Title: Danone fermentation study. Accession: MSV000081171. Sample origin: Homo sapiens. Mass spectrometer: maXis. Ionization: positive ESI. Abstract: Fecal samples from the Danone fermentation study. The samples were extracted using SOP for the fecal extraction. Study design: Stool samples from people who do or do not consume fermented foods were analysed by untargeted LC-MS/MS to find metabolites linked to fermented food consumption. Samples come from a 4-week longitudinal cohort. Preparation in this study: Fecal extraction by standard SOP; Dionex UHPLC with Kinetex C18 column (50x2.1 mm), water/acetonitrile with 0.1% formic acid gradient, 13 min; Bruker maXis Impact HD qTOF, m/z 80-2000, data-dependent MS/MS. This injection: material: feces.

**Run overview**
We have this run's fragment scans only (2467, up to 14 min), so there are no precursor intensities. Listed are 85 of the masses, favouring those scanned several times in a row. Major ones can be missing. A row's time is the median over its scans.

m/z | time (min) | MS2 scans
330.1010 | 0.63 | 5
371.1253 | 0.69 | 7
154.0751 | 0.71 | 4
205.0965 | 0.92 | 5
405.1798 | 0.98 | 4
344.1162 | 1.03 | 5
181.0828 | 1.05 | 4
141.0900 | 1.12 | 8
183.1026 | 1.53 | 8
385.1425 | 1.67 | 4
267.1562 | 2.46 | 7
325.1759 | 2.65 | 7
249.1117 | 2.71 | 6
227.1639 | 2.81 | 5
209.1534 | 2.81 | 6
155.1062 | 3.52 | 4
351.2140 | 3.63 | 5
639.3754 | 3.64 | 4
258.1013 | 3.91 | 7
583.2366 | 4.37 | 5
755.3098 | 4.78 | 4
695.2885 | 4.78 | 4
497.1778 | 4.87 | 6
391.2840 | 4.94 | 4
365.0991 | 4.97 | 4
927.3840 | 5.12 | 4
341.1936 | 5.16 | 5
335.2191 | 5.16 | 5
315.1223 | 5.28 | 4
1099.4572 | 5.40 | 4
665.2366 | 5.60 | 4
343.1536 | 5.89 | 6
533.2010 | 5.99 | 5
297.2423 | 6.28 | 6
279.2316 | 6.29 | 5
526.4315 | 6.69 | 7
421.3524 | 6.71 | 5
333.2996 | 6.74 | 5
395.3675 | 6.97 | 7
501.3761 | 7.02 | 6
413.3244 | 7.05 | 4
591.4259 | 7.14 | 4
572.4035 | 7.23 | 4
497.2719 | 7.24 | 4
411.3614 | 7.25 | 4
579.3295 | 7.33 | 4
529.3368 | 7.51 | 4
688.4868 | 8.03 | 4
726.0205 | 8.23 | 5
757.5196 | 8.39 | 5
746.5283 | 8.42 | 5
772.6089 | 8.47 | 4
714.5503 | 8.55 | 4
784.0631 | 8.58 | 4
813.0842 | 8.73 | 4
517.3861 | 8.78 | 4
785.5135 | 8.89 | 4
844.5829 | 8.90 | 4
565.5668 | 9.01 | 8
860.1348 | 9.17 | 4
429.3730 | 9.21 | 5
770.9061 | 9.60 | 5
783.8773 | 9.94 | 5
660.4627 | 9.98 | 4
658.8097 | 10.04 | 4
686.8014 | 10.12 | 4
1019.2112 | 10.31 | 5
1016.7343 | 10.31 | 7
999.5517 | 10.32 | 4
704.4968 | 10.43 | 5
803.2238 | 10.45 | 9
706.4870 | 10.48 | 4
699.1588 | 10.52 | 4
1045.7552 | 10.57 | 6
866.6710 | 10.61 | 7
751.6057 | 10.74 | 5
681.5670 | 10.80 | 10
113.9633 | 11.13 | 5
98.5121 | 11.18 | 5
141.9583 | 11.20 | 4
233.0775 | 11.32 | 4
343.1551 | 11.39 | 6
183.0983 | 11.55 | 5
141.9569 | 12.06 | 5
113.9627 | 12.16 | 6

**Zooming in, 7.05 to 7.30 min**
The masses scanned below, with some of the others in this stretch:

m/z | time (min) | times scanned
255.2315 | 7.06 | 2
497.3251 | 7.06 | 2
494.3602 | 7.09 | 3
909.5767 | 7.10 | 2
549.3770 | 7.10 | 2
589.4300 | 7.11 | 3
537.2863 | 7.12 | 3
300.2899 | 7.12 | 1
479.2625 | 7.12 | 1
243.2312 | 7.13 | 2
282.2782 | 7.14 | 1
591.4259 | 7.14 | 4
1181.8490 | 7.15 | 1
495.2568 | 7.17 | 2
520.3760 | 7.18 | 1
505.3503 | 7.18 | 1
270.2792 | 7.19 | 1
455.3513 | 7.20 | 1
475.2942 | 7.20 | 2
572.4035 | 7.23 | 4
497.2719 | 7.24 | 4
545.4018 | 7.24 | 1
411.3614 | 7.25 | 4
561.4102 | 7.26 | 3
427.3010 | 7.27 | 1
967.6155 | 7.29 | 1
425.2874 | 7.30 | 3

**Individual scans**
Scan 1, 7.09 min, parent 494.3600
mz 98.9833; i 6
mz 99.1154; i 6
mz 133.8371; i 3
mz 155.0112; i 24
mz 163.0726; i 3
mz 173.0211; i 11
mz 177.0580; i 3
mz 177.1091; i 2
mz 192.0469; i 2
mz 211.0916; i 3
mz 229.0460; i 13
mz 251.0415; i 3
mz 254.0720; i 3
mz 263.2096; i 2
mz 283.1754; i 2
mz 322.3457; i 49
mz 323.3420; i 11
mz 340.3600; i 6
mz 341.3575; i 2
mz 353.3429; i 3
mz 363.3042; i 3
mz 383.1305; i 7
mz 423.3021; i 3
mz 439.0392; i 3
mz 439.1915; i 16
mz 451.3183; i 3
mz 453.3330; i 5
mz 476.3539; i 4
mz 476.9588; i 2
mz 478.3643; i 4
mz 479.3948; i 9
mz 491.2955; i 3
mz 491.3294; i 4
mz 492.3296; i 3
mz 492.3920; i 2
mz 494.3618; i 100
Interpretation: Tentatively the lipid LPE O-20:1 (C25H52NO6P, [M+H]+).

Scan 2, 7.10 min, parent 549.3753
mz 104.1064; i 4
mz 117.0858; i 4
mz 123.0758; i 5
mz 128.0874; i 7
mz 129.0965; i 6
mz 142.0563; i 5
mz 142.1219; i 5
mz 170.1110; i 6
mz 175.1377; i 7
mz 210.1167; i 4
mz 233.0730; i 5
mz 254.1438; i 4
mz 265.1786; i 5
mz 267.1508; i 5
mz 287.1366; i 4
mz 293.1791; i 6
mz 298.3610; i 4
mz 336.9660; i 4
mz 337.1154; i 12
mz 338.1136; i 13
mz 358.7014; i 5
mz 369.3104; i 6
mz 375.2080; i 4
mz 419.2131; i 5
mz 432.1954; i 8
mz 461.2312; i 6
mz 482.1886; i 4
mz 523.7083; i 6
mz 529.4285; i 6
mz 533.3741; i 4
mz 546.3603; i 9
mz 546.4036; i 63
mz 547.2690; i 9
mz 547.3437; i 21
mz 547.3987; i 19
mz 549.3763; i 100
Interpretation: Ion formula probably C32H53O7+. This scan alone may not settle the call.

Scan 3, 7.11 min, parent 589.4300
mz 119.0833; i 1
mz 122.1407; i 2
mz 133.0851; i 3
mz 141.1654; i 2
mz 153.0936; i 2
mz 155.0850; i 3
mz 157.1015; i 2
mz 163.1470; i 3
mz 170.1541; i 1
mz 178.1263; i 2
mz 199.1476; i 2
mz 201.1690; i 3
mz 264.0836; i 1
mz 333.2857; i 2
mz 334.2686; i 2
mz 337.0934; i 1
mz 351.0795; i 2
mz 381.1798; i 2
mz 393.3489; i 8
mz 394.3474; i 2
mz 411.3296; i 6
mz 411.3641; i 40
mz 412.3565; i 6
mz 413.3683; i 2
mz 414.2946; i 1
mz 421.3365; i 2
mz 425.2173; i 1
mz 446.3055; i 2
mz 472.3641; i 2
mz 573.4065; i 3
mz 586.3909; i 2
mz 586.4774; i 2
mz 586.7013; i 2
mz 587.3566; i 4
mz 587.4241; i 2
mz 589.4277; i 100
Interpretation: Ion formula probably C30H62NaO9+. This ion alone may not settle the call.

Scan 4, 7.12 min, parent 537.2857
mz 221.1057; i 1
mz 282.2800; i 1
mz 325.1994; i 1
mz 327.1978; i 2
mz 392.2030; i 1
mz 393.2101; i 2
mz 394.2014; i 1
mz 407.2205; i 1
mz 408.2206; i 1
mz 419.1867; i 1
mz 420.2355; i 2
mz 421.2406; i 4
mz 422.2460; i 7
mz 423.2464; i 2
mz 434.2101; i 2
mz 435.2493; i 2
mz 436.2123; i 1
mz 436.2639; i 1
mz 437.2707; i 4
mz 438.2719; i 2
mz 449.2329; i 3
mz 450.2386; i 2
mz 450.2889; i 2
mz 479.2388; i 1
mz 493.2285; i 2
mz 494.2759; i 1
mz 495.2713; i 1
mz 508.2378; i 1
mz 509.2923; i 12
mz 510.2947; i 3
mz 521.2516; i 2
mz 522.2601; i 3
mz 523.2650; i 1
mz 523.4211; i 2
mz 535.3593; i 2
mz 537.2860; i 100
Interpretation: C33H37N4O3+; most likely C33H36N4O3 as [M+H]+. No structure assigned.
Peaks: 537.2860 = C33H37N4O3+ (precursor) | 522.2601 = C32H34N4O3+• | 521.2516 = C32H33N4O3+ | 509.2923 = C32H37N4O2+ | 495.2713 = C31H35N4O2+ | 450.2889 = C31H36N3+ | 450.2386 = C29H30N4O+• | 449.2329 = C29H29N4O+ | 436.2639 = C31H34NO+ | 436.2123 = C29H28N2O2+• | 435.2493 = C26H33N3O3+• | 434.2101 = C30H28NO2+ | 422.2460 = C30H32NO+ | 421.2406 = C30H31NO+• | 419.1867 = C27H23N4O+ | 408.2206 = C28H28N2O+• | 407.2205 = C27H27N4+ | 394.2014 = C27H26N2O+• | 327.1978 = C24H25N+• | 221.1057 = C15H13N2+

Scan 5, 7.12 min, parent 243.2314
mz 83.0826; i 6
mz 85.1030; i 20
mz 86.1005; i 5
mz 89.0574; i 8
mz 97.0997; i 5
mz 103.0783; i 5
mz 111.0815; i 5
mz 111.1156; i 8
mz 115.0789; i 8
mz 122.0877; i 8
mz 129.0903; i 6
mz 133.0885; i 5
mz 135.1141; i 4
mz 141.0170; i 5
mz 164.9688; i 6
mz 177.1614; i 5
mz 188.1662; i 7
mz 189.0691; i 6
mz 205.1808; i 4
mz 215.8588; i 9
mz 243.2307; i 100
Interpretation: C15H31O2+; most likely C15H30O2 as [M+H]+. No structure assigned.

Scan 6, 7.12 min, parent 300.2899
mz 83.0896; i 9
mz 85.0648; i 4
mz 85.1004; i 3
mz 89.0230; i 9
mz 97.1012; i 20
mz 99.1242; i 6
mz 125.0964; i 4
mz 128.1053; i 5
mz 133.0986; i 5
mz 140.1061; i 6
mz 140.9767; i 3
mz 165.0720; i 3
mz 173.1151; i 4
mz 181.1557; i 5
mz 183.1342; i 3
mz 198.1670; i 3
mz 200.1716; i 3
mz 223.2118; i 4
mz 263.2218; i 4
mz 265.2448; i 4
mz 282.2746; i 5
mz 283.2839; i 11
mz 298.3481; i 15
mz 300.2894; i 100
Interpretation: C18H38NO2+; most likely C18H37NO2 as [M+H]+. No structure assigned.

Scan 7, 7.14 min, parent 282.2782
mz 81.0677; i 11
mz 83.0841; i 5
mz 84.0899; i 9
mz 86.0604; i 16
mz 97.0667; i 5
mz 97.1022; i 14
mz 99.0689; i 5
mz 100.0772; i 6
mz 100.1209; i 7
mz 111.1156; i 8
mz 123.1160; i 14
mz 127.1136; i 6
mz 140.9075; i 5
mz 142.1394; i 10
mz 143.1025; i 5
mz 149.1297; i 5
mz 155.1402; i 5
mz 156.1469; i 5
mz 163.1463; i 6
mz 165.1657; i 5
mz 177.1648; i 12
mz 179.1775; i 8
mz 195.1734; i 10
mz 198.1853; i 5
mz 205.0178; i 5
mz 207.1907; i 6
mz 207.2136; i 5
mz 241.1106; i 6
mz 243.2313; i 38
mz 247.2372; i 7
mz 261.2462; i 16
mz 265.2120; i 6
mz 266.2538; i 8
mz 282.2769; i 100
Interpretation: Ion formula C18H36NO+; adduct and structure open. This scan alone may not settle the call.

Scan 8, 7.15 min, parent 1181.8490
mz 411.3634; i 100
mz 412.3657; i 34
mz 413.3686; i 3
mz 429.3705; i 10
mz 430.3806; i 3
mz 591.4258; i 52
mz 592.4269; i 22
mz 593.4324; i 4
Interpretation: Ion formula C70H117O14+; adduct and structure open. Much of the strong signal is not assigned to this ion.

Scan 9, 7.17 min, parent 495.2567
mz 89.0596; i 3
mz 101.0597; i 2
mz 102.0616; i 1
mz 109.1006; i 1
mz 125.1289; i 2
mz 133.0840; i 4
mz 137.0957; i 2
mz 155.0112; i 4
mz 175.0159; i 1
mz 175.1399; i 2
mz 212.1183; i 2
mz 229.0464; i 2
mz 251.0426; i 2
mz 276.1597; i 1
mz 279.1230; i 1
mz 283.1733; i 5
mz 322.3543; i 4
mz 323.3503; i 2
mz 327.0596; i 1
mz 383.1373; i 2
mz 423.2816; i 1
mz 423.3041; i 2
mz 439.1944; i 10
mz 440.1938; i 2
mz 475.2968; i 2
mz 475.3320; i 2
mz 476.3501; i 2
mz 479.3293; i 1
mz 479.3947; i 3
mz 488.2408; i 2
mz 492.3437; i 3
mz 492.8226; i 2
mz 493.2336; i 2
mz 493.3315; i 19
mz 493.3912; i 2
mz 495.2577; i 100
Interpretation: Losses from the precursor: C4H8 to 439.1944. By mass alone: 109.1006 C8H13+, 101.0597 C5H9O2+, 89.0596 C4H9O2+.

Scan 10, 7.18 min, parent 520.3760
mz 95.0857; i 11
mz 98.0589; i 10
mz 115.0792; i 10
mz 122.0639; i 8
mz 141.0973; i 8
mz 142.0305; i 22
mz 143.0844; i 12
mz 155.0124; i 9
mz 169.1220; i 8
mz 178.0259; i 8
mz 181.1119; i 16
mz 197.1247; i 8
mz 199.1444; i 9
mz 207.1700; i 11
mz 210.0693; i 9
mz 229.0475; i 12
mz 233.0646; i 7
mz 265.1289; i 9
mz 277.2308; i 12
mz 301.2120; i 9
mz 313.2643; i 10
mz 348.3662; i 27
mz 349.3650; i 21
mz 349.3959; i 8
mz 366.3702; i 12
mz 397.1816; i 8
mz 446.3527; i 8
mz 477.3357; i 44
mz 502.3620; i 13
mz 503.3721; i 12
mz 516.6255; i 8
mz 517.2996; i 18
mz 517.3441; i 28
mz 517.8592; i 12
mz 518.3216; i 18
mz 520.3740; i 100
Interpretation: Ion formula probably C27H55NO6P+. This scan alone may not settle the call.

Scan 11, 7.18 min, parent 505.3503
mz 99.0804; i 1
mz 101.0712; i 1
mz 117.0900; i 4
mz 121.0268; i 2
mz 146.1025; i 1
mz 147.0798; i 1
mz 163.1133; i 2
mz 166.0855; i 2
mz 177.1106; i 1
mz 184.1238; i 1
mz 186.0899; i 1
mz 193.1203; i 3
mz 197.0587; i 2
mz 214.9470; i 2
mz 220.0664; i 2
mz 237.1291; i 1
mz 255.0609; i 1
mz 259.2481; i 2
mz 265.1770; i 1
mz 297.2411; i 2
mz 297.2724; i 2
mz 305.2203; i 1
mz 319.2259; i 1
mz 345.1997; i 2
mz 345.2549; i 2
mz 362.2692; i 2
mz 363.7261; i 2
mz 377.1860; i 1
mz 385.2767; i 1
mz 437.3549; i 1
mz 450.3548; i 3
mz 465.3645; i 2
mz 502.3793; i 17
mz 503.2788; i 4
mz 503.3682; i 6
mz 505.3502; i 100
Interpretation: Ion formula probably C30H49O6+. This scan alone may not settle the call.

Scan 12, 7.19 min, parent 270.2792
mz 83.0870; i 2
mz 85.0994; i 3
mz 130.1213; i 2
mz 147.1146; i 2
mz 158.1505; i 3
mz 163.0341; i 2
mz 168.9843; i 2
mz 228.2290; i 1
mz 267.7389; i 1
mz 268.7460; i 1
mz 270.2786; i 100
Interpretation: Ion formula probably C17H36NO+.

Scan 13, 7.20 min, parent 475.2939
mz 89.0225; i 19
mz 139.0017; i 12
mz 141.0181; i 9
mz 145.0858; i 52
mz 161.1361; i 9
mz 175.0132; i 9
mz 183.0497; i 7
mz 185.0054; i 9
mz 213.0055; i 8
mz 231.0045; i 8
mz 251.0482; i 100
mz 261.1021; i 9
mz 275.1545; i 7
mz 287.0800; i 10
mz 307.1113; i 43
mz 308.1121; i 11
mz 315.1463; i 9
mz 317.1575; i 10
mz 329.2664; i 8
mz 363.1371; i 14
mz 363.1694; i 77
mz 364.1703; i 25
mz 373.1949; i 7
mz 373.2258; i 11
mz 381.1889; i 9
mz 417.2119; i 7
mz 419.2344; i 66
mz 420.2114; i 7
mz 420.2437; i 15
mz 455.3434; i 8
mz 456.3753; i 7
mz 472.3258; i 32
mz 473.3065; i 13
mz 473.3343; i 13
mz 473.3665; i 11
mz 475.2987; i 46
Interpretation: Ion formula probably C28H40N2NaO3+.

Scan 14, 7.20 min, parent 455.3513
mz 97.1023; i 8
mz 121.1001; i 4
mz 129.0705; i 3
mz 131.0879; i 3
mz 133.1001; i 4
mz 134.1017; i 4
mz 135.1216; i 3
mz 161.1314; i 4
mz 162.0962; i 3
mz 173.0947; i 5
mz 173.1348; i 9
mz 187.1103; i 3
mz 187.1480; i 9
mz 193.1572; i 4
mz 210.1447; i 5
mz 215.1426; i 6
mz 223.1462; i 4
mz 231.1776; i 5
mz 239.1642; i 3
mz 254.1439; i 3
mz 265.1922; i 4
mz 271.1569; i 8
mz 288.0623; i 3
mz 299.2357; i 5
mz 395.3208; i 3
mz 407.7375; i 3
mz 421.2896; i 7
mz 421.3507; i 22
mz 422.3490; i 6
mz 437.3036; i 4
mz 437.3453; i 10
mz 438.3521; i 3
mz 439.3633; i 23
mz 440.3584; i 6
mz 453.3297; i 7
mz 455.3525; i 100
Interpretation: Ion formula C30H47O3+; adduct and structure open.

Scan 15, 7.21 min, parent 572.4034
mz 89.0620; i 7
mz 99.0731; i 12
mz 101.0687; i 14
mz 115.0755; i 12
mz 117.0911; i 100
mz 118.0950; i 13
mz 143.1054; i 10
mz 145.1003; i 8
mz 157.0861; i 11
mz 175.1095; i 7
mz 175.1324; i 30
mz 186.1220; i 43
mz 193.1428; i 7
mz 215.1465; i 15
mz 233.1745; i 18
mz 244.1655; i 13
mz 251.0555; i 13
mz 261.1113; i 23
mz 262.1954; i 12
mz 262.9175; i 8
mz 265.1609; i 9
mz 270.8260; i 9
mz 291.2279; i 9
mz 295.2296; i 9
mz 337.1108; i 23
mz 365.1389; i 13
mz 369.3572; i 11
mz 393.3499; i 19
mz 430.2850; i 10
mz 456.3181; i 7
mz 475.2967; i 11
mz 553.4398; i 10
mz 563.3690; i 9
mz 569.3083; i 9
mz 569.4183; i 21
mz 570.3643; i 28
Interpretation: By mass alone: 157.0861 C8H13O3+, 145.1003 C11H13+, 117.0911 C6H13O2+, 115.0755 C6H11O2+.

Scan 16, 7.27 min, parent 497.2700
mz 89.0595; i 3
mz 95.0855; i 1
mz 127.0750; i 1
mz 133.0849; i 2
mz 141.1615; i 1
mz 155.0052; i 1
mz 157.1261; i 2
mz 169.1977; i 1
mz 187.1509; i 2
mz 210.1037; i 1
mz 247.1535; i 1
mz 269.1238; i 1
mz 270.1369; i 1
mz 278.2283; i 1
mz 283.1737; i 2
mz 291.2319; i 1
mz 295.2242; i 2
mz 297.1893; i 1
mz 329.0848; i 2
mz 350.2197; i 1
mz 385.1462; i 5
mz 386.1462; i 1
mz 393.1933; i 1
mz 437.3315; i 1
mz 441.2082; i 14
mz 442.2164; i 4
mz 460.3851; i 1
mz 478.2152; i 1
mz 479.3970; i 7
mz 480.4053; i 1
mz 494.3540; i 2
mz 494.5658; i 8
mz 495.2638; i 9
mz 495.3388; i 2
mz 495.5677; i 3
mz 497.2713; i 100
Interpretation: Ion formula probably C28H42NaO4S+.

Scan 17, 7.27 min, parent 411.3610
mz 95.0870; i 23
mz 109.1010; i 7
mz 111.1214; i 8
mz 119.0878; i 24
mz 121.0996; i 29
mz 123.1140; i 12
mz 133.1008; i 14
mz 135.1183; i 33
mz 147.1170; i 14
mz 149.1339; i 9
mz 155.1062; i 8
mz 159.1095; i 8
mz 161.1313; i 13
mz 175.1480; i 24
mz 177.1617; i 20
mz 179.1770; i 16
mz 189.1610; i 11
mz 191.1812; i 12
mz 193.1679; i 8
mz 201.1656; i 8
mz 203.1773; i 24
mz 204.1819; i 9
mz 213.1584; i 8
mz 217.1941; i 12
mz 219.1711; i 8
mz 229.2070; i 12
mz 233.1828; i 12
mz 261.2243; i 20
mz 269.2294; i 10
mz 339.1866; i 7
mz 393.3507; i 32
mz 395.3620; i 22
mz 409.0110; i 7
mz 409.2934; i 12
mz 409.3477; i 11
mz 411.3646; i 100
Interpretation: Losses from the precursor: H2O to 393.3507. By mass alone: 161.1313 C12H17+, 147.1170 C11H15+, 133.1008 C10H13+, 109.1010 C8H13+.

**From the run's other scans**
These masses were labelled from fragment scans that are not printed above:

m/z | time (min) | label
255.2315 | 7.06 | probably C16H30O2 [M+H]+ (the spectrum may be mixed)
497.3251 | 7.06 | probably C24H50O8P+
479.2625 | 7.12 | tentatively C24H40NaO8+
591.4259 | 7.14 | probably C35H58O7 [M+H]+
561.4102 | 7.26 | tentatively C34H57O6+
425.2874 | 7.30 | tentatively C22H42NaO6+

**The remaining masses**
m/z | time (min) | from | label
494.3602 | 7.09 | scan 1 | tentatively LPE O-20:1, C25H52NO6P [M+H]+
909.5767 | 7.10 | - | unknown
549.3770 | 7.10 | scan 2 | tentatively C32H53O7+
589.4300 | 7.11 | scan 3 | tentatively C30H62NaO9+
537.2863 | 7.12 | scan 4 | probably C33H36N4O3 [M+H]+
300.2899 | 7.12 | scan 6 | probably C18H37NO2 [M+H]+
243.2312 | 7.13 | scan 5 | probably C15H30O2 [M+H]+
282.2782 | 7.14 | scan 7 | probably C18H36NO+
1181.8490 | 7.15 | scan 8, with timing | probably [2M+H]+ of the molecule that gives 591.4259 (C35H58O7)
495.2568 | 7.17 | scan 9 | unknown
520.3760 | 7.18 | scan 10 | tentatively C27H55NO6P+
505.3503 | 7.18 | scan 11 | tentatively C30H49O6+
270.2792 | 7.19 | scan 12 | tentatively C17H36NO+
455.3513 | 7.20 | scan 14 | probably C30H47O3+
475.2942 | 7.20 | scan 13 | tentatively C28H40N2NaO3+
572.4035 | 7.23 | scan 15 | unknown
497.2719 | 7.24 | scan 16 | tentatively C28H42NaO4S+
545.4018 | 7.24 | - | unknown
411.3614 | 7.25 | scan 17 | unknown
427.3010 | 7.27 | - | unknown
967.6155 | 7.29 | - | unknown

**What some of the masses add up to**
- At 7.14 min, 2 masses probably come from one molecule, C35H58O7: 591.4259 [M+H]+ and 1181.8490 [2M+H]+.